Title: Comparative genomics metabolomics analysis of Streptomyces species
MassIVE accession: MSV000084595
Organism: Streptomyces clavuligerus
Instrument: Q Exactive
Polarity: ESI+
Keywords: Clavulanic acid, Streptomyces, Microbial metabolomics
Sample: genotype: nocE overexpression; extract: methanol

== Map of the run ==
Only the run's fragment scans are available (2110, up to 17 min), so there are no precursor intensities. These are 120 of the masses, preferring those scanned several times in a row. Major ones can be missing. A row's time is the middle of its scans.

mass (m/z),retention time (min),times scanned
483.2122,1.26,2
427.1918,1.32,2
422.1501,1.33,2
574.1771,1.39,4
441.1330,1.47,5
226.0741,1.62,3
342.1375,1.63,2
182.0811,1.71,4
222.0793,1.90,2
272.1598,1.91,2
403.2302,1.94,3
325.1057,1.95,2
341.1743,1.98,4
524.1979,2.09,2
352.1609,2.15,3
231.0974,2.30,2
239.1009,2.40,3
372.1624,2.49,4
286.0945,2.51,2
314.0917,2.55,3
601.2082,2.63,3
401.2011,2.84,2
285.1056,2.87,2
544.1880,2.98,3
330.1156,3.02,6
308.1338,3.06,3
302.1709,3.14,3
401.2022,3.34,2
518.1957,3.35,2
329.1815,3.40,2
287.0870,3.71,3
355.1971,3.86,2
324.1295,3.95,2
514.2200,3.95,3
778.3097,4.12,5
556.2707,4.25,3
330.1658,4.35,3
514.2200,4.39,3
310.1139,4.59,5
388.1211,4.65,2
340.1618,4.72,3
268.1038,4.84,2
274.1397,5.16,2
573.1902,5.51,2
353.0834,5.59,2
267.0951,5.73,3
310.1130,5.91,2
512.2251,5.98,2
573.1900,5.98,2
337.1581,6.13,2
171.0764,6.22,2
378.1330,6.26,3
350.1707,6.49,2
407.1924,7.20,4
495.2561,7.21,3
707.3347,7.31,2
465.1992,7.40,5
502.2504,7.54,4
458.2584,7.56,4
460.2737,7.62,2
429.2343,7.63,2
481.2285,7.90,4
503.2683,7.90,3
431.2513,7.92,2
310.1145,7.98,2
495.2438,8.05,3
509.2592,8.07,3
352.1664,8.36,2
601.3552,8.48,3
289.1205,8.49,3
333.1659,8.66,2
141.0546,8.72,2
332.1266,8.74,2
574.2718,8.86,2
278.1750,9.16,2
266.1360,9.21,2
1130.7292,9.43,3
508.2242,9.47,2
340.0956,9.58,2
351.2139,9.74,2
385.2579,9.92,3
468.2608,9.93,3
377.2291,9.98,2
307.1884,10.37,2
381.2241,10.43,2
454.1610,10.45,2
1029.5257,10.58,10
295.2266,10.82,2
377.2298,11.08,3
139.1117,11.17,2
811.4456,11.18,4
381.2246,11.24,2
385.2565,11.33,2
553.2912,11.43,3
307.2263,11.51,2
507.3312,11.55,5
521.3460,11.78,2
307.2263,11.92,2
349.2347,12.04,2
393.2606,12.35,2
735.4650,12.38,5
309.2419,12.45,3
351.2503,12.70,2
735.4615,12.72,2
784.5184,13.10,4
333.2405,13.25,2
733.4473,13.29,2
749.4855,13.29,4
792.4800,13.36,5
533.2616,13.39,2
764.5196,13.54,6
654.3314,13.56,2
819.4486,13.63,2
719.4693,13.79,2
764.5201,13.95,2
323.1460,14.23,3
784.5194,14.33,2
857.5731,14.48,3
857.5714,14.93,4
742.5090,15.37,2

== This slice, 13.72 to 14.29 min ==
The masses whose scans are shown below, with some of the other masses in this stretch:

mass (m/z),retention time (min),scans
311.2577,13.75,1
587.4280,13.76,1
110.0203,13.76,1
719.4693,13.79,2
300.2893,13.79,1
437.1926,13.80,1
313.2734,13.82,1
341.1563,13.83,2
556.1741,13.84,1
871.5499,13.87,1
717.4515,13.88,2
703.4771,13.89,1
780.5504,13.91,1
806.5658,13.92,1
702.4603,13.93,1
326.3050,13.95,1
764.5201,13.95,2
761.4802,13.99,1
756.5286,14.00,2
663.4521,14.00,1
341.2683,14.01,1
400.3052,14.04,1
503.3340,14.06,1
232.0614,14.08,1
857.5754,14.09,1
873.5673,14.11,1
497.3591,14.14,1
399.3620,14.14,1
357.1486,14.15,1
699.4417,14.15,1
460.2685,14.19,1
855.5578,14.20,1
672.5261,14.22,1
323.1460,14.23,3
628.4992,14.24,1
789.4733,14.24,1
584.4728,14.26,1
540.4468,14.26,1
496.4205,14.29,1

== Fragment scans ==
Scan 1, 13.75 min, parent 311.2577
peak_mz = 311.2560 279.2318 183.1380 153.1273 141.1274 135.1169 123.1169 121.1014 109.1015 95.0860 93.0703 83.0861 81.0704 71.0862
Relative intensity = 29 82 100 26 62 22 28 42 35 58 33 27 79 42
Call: Likely the lipid FA 18:2;O methyl ester (C19H34O3, [M+H]+).
Fragment ions: m/z 311.2560 C19H35O3+ precursor; m/z 279.2318 C18H31O2+; m/z 183.1380 C11H19O2+; m/z 153.1273 C10H17O+; m/z 141.1274 C9H17O+; m/z 135.1169 C10H15+; m/z 123.1169 C9H15+; m/z 121.1014 C9H13+; m/z 109.1015 C8H13+; m/z 95.0860 C7H11+; m/z 93.0703 C7H9+; m/z 83.0861 C6H11+; m/z 81.0704 C6H9+; m/z 71.0862 C5H11+

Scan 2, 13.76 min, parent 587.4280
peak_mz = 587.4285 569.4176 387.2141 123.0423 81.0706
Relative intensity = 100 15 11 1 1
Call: Likely formula C34H60O6 ([M+Na]+, ion C34H60NaO6+).
Fragment ions: m/z 587.4285 C34H60NaO6+ precursor; m/z 569.4176 C34H58NaO5+; m/z 387.2141 C21H32NaO5+; m/z 123.0423 C5H8NaO2+; m/z 81.0706 C6H9+
Ranked candidates for C34H60O6 [M+Na]+: CCCCCCCCCCCC(O)C1CCC(C(O)CCC=CCCCCCCC2CC(CC(C)=O)C(=O)O2)O1 7%; CCCCCCCCCCC(O)C1CCC(C2CCC(C(O)CCCCCCCCCC3=CC(C)OC3=O)O2)O1 5%; something else 88%

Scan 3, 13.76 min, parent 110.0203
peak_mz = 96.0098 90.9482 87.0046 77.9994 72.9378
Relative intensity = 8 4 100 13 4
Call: Reads as inorganic or metal-containing ion. A better scan would help confirm this.

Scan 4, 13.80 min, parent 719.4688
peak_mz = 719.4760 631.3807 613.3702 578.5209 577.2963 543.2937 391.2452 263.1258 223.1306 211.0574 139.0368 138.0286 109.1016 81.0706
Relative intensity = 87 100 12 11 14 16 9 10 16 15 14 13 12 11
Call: Fragments with one fitting formula: 109.1016 C8H13+, 81.0706 C6H9+.

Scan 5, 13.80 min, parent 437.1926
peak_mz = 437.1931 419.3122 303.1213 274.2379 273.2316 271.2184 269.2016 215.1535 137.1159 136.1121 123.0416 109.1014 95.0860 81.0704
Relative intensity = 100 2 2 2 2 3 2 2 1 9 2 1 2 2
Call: Fragments with one fitting formula: 136.1121 C9H14N+, 109.1014 C8H13+, 95.0860 C7H11+, 81.0704 C6H9+.

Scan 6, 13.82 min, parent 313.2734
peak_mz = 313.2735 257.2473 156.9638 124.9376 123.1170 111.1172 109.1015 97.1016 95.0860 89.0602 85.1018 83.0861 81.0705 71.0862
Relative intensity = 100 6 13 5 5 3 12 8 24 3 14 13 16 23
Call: Likely the lipid MG 16:0 (C19H38O4, [M+H-H2O]+).
Fragment ions: m/z 313.2735 C19H37O3+ precursor; m/z 257.2473 C16H33O2+; m/z 123.1170 C9H15+; m/z 111.1172 C8H15+; m/z 109.1015 C8H13+; m/z 97.1016 C7H13+; m/z 95.0860 C7H11+; m/z 85.1018 C6H13+; m/z 83.0861 C6H11+; m/z 81.0705 C6H9+; m/z 71.0862 C5H11+

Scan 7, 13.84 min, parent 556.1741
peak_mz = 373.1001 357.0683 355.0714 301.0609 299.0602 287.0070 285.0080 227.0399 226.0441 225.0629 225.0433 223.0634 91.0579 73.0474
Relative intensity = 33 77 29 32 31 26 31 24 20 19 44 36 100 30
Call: Not annotated.

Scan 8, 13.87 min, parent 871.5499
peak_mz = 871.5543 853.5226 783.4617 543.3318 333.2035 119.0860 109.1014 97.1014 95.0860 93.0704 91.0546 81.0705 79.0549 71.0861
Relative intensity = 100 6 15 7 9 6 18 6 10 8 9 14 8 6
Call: Fragments with one fitting formula: 119.0860 C9H11+, 109.1014 C8H13+, 97.1014 C7H13+, 95.0860 C7H11+, 93.0704 C7H9+, 91.0546 C7H7+, 81.0705 C6H9+, 79.0549 C6H7+, 71.0861 C5H11+. Possible markers: 91.0546 (benzyl or tropylium).

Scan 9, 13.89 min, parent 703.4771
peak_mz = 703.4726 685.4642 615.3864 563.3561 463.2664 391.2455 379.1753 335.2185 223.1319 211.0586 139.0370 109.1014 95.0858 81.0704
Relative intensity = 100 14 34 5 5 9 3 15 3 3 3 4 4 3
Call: Fragments with one fitting formula: 109.1014 C8H13+, 95.0858 C7H11+, 81.0704 C6H9+.

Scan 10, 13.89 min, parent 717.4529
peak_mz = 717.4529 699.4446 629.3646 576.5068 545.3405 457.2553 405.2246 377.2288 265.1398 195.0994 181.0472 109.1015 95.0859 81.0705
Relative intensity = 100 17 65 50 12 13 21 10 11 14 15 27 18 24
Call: Tentative composition C39H66NaO10+. This ion alone may not settle the call.

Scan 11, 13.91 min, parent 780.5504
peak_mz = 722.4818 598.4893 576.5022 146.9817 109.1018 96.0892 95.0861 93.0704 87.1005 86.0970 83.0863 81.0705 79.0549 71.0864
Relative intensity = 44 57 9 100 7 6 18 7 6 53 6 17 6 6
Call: Tentative composition C44H79NO8P+. A better scan would help confirm this.

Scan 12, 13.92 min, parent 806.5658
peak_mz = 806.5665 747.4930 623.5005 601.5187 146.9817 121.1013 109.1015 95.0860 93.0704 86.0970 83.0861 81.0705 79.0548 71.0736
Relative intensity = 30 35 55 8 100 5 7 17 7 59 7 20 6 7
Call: Likely formula C44H82NO8P ([M+Na]+, ion C44H82NNaO8P+). Class: Glycerophospholipids.
Fragment ions: m/z 806.5665 C44H82NNaO8P+ precursor; m/z 747.4930 C41H73NaO8P+; m/z 146.9817 C2H5NaO4P+; m/z 121.1013 C9H13+; m/z 109.1015 C8H13+; m/z 95.0860 C7H11+; m/z 93.0704 C7H9+; m/z 86.0970 C5H12N+; m/z 83.0861 C6H11+; m/z 81.0705 C6H9+; m/z 79.0548 C6H7+

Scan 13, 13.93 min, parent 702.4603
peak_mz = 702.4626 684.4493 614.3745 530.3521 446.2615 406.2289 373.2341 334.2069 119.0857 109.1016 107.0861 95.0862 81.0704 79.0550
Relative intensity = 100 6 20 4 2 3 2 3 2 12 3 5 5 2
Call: Tentative composition C42H66NNaO4P+. This ion alone may not settle the call.
Fragment ions: m/z 702.4626 C42H66NNaO4P+ precursor; m/z 614.3745 C37H54NNaO3P+; m/z 119.0857 C9H11+; m/z 109.1016 C8H13+; m/z 107.0861 C8H11+; m/z 95.0862 C7H11+; m/z 81.0704 C6H9+; m/z 79.0550 C6H7+

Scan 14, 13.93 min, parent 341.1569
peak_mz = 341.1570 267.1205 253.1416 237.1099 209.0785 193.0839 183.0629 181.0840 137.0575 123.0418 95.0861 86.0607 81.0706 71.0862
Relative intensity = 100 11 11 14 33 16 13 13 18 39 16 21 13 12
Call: Likely formula C15H26O7 ([M+Na]+, ion C15H26NaO7+).
Fragment ions: m/z 341.1570 C15H26NaO7+ precursor; m/z 267.1205 C12H20NaO5+; m/z 253.1416 C12H22NaO4+; m/z 237.1099 C11H18NaO4+; m/z 209.0785 C9H14NaO4+; m/z 193.0839 C9H14NaO3+; m/z 183.0629 C7H12NaO4+; m/z 181.0840 C8H14NaO3+; m/z 137.0575 C6H10NaO2+; m/z 123.0418 C5H8NaO2+; m/z 95.0861 C7H11+; m/z 81.0706 C6H9+; m/z 71.0862 C5H11+

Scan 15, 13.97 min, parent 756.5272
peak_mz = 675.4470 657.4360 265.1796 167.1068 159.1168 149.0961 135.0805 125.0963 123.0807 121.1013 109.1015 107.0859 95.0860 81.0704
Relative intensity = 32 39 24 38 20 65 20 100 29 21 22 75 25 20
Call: Tentatively COCC1(O)OC(C2CC(C)C(C3(C)CCC(C4(C)CC(C)C5(OC(CC6CCC(C)C(C(C)C(=O)O)O6)CC(OC)C5C)O4)O3)O2)C(C)CC1C or a related isomer (C41H70O11, [M+NH4]+).
Fragment ions: m/z 675.4470 C39H63O9+; m/z 657.4360 C39H61O8+; m/z 265.1796 C16H25O3+; m/z 167.1068 C10H15O2+; m/z 159.1168 C12H15+; m/z 149.0961 C10H13O+; m/z 135.0805 C9H11O+; m/z 125.0963 C8H13O+; m/z 123.0807 C8H11O+; m/z 121.1013 C9H13+; m/z 109.1015 C8H13+; m/z 107.0859 C8H11+; m/z 95.0860 C7H11+; m/z 81.0704 C6H9+

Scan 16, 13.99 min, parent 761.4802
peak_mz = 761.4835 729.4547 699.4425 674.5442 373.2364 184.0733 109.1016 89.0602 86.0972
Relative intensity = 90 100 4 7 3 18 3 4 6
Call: Likely formula C41H70O11 ([M+Na]+, ion C41H70NaO11+). A better scan would help confirm this.
Fragment ions: m/z 761.4835 C41H70NaO11+ precursor; m/z 729.4547 C40H66NaO10+
Ranked candidates for C41H70O11 [M+Na]+: COC1CC(CC2CCC(C)C(C(C)C(=O)O)O2)OC2(OC(C)(C3CCC(C)(C4OC(C5OC(CO)(OC)C(C)CC5C)CC4C)O3)CC2C)C1C 7%; COC1CC(CC2CCC(C)C(C(C)C(=O)O)O2)OC2(OC(C)(C3CCC(C)(C4OC(C5OC(OC)(OC)C(C)CC5C)CC4C)O3)CC2C)C1C (in silico) 3%; something else 90%

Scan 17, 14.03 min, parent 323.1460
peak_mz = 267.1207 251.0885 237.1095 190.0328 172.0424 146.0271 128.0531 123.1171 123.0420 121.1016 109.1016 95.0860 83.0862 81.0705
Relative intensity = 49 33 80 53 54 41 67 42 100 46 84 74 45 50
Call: Tentative composition C15H24NaO6+.
Fragment ions: m/z 267.1207 C12H20NaO5+; m/z 237.1095 C11H18NaO4+; m/z 123.1171 C9H15+; m/z 123.0420 C5H8NaO2+; m/z 121.1016 C9H13+; m/z 109.1016 C8H13+; m/z 95.0860 C7H11+; m/z 83.0862 C6H11+; m/z 81.0705 C6H9+

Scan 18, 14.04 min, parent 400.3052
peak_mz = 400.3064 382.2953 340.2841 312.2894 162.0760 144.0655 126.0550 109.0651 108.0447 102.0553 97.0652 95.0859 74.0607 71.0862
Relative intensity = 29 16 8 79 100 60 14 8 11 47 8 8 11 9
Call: Likely formula C22H41NO5 ([M+H]+, ion C22H42NO5+).
Fragment ions: m/z 400.3064 C22H42NO5+ precursor; m/z 382.2953 C22H40NO4+; m/z 162.0760 C6H12NO4+; m/z 144.0655 C6H10NO3+; m/z 126.0550 C6H8NO2+; m/z 109.0651 C7H9O+; m/z 108.0447 C6H6NO+; m/z 102.0553 C4H8NO2+; m/z 97.0652 C6H9O+; m/z 95.0859 C7H11+; m/z 74.0607 C3H8NO+; m/z 71.0862 C5H11+

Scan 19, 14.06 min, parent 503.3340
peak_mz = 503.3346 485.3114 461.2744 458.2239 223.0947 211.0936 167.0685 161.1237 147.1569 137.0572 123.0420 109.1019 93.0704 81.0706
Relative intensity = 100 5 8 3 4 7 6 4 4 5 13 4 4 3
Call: Tentative composition C28H48NaO6+.
Fragment ions: m/z 503.3346 C28H48NaO6+ precursor; m/z 223.0947 C10H16NaO4+; m/z 211.0936 C9H16NaO4+; m/z 167.0685 C7H12NaO3+; m/z 137.0572 C6H10NaO2+; m/z 123.0420 C5H8NaO2+; m/z 109.1019 C8H13+; m/z 93.0704 C7H9+; m/z 81.0706 C6H9+

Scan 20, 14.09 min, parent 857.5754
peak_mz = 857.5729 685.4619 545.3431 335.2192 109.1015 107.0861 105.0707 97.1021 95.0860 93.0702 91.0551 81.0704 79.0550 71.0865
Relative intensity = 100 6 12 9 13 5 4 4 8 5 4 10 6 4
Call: Fragments with one fitting formula: 109.1015 C8H13+, 107.0861 C8H11+, 95.0860 C7H11+, 93.0702 C7H9+, 81.0704 C6H9+.

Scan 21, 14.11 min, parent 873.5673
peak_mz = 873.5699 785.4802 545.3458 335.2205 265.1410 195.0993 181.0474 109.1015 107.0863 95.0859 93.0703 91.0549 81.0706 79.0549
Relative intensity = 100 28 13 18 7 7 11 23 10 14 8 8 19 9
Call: Fragments with one fitting formula: 109.1015 C8H13+, 107.0863 C8H11+, 95.0859 C7H11+, 93.0703 C7H9+, 91.0549 C7H7+, 79.0549 C6H7+. Possible markers: 91.0549 (benzyl or tropylium).

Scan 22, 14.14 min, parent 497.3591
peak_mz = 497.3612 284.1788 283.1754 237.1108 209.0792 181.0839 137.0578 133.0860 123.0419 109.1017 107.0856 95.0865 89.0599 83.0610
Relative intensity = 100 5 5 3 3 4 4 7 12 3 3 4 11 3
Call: Fragments with one fitting formula: 133.0860 C6H13O3+, 109.1017 C8H13+, 107.0856 C8H11+, 89.0599 C4H9O2+, 83.0610 C4H7N2+. Possible markers: 133.0860 (polyethylene glycol unit), 89.0599 (polyethylene glycol unit).

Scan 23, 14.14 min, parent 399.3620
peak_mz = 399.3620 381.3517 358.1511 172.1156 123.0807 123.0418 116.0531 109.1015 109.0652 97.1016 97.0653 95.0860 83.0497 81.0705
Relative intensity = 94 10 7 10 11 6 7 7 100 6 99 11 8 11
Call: [M+H]+ of C28H46O; best candidate, uncertain: campest-4-en-3-one, CC(C)C(C)CCC(C)C1CCC2C3CCC4=CC(=O)CCC4(C)C3CCC12C. Class: Steroids and steroid derivatives.
Fragment ions: m/z 399.3620 C28H47O+ precursor; m/z 381.3517 C28H45+; m/z 123.0807 C8H11O+; m/z 109.1015 C8H13+; m/z 109.0652 C7H9O+; m/z 97.1016 C7H13+; m/z 97.0653 C6H9O+; m/z 95.0860 C7H11+; m/z 83.0497 C5H7O+; m/z 81.0705 C6H9+
Ranked candidates for C28H46O [M+H]+: campest-4-en-3-one, CC(C)C(C)CCC(C)C1CCC2C3CCC4=CC(=O)CCC4(C)C3CCC12C 69%; CCC(C)CCCC(C)C1CCC2C3CCC4=CC(=O)CCC4(C)C3CCC12C 3%; something else 28%

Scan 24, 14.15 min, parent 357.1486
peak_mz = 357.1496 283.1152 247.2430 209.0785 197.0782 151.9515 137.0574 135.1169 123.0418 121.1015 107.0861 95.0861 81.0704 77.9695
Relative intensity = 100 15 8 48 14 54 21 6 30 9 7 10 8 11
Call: Fragments with one fitting formula: 135.1169 C10H15+, 121.1015 C9H13+, 107.0861 C8H11+, 95.0861 C7H11+, 81.0704 C6H9+.

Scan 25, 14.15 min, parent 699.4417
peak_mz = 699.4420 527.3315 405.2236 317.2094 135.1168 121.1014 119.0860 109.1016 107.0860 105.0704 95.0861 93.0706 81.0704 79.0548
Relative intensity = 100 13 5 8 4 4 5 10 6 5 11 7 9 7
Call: Fragments with one fitting formula: 135.1168 C10H15+, 121.1014 C9H13+, 119.0860 C9H11+, 109.1016 C8H13+, 107.0860 C8H11+, 105.0704 C8H9+, 95.0861 C7H11+, 93.0706 C7H9+, 81.0704 C6H9+, 79.0548 C6H7+.

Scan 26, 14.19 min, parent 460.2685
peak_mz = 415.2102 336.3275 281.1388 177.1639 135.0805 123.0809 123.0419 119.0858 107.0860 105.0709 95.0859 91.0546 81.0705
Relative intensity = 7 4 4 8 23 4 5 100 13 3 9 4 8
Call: Likely formula C25H35N5O2 ([M+Na]+, ion C25H35N5NaO2+). A better scan would help confirm this.
Fragment ions: m/z 415.2102 C23H28N4NaO2+; m/z 177.1639 C13H21+; m/z 135.0805 C9H11O+; m/z 123.0419 C5H8NaO2+; m/z 119.0858 C9H11+; m/z 107.0860 C8H11+; m/z 95.0859 C7H11+; m/z 91.0546 C7H7+; m/z 81.0705 C6H9+
Ranked candidates for C25H35N5O2 [M+Na]+: N=C(N)c1ccc(OCCCC2CCN(CCCOc3ccc(C(=N)N)cc3)CC2)cc1 12%; something else 88%

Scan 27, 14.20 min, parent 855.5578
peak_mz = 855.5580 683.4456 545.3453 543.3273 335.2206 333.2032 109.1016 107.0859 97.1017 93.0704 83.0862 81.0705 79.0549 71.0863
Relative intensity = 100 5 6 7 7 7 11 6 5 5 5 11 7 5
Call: Fragments with one fitting formula: 109.1016 C8H13+, 107.0859 C8H11+, 97.1017 C7H13+, 93.0704 C7H9+, 83.0862 C6H11+, 81.0705 C6H9+, 79.0549 C6H7+.

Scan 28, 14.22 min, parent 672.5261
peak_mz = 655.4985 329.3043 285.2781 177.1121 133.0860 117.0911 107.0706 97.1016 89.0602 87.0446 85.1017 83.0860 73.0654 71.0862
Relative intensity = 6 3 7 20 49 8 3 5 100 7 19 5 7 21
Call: Tentatively CCCCCCCCCCCCCCOCCOCCOCCOCCOCCOCCOCCOCCOCCOCCO or a related isomer (C34H70O11, [M+NH4]+). Class: Organooxygen compounds.
Fragment ions: m/z 655.4985 C34H71O11+; m/z 177.1121 C8H17O4+; m/z 133.0860 C6H13O3+; m/z 117.0911 C6H13O2+; m/z 97.1016 C7H13+; m/z 89.0602 C4H9O2+; m/z 87.0446 C4H7O2+; m/z 85.1017 C6H13+; m/z 83.0860 C6H11+; m/z 73.0654 C4H9O+; m/z 71.0862 C5H11+

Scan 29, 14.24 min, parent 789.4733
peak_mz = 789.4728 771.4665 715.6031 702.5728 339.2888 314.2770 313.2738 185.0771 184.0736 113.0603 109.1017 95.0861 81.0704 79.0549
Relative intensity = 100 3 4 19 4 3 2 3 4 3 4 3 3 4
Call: Losses from the precursor: H2O to 771.4665. Fragments with one fitting formula: 113.0603 C6H9O2+, 109.1017 C8H13+, 95.0861 C7H11+, 81.0704 C6H9+, 79.0549 C6H7+.

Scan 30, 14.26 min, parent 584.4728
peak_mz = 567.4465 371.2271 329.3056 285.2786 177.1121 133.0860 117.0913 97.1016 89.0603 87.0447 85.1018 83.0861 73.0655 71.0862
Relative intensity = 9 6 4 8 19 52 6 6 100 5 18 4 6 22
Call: Tentatively CCCCCCCCCCCCCCOCCOCCOCCOCCOCCOCCOCCOCCO or a related isomer (C30H62O9, [M+NH4]+). Class: Organooxygen compounds.
Fragment ions: m/z 567.4465 C30H63O9+; m/z 285.2786 C18H37O2+; m/z 177.1121 C8H17O4+; m/z 133.0860 C6H13O3+; m/z 117.0913 C6H13O2+; m/z 97.1016 C7H13+; m/z 89.0603 C4H9O2+; m/z 87.0447 C4H7O2+; m/z 85.1018 C6H13+; m/z 83.0861 C6H11+; m/z 73.0655 C4H9O+; m/z 71.0862 C5H11+

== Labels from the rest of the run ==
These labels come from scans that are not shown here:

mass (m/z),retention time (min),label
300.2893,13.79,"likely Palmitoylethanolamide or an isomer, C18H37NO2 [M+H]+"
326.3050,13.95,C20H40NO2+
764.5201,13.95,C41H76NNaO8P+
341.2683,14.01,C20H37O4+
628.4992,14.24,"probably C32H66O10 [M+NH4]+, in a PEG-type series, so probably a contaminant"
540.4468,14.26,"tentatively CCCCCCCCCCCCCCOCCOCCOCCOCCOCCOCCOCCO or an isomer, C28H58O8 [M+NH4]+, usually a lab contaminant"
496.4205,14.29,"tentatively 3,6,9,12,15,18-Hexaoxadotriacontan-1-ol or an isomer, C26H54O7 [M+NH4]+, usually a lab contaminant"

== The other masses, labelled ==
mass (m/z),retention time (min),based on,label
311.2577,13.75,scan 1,"likely FA 18:2;O methyl ester, C19H34O3 [M+H]+"
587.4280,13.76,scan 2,probably C34H60O6 [M+Na]+
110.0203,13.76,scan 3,probably an inorganic or metal-containing ion
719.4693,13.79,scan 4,no label
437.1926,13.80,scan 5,no label
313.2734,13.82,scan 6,"likely MG 16:0, C19H38O4 [M+H-H2O]+"
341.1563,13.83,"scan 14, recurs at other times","probably C15H26O7 [M+Na]+ (perhaps background, or a peak's tail)"
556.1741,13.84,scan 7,no label
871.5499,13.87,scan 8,no label
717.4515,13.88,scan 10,tentatively C39H66NaO10+
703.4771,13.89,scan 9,no label
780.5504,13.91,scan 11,tentatively C44H79NO8P+
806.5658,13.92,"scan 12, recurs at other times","probably C44H82NO8P [M+Na]+ (perhaps background, or a peak's tail)"
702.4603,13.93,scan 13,tentatively C42H66NNaO4P+
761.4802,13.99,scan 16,probably C41H70O11 [M+Na]+
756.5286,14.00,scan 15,"tentatively COCC1(O)OC(C2CC(C)C(C3(C)CCC(C4(C)CC(C)C5(OC(CC6CCC(C)C(C(C)C(=O)O)O6)CC(OC)C5C)O4)O3)O2)C(C)CC1C or an isomer, C41H70O11 [M+NH4]+"
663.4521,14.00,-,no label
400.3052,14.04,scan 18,probably C22H41NO5 [M+H]+
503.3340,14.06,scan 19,tentatively C28H48NaO6+
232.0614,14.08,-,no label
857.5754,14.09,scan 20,no label
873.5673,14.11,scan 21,no label
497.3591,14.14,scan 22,no label
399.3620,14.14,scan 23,"tentatively campest-4-en-3-one, C28H46O [M+H]+"
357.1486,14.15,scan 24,no label
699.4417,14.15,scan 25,no label
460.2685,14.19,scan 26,probably C25H35N5O2 [M+Na]+
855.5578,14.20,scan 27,no label
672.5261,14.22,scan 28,"tentatively CCCCCCCCCCCCCCOCCOCCOCCOCCOCCOCCOCCOCCOCCOCCO or an isomer, C34H70O11 [M+NH4]+, usually a lab contaminant"
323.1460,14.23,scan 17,tentatively C15H24NaO6+
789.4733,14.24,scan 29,no label
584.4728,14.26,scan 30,"tentatively CCCCCCCCCCCCCCOCCOCCOCCOCCOCCOCCOCCOCCO or an isomer, C30H62O9 [M+NH4]+, usually a lab contaminant"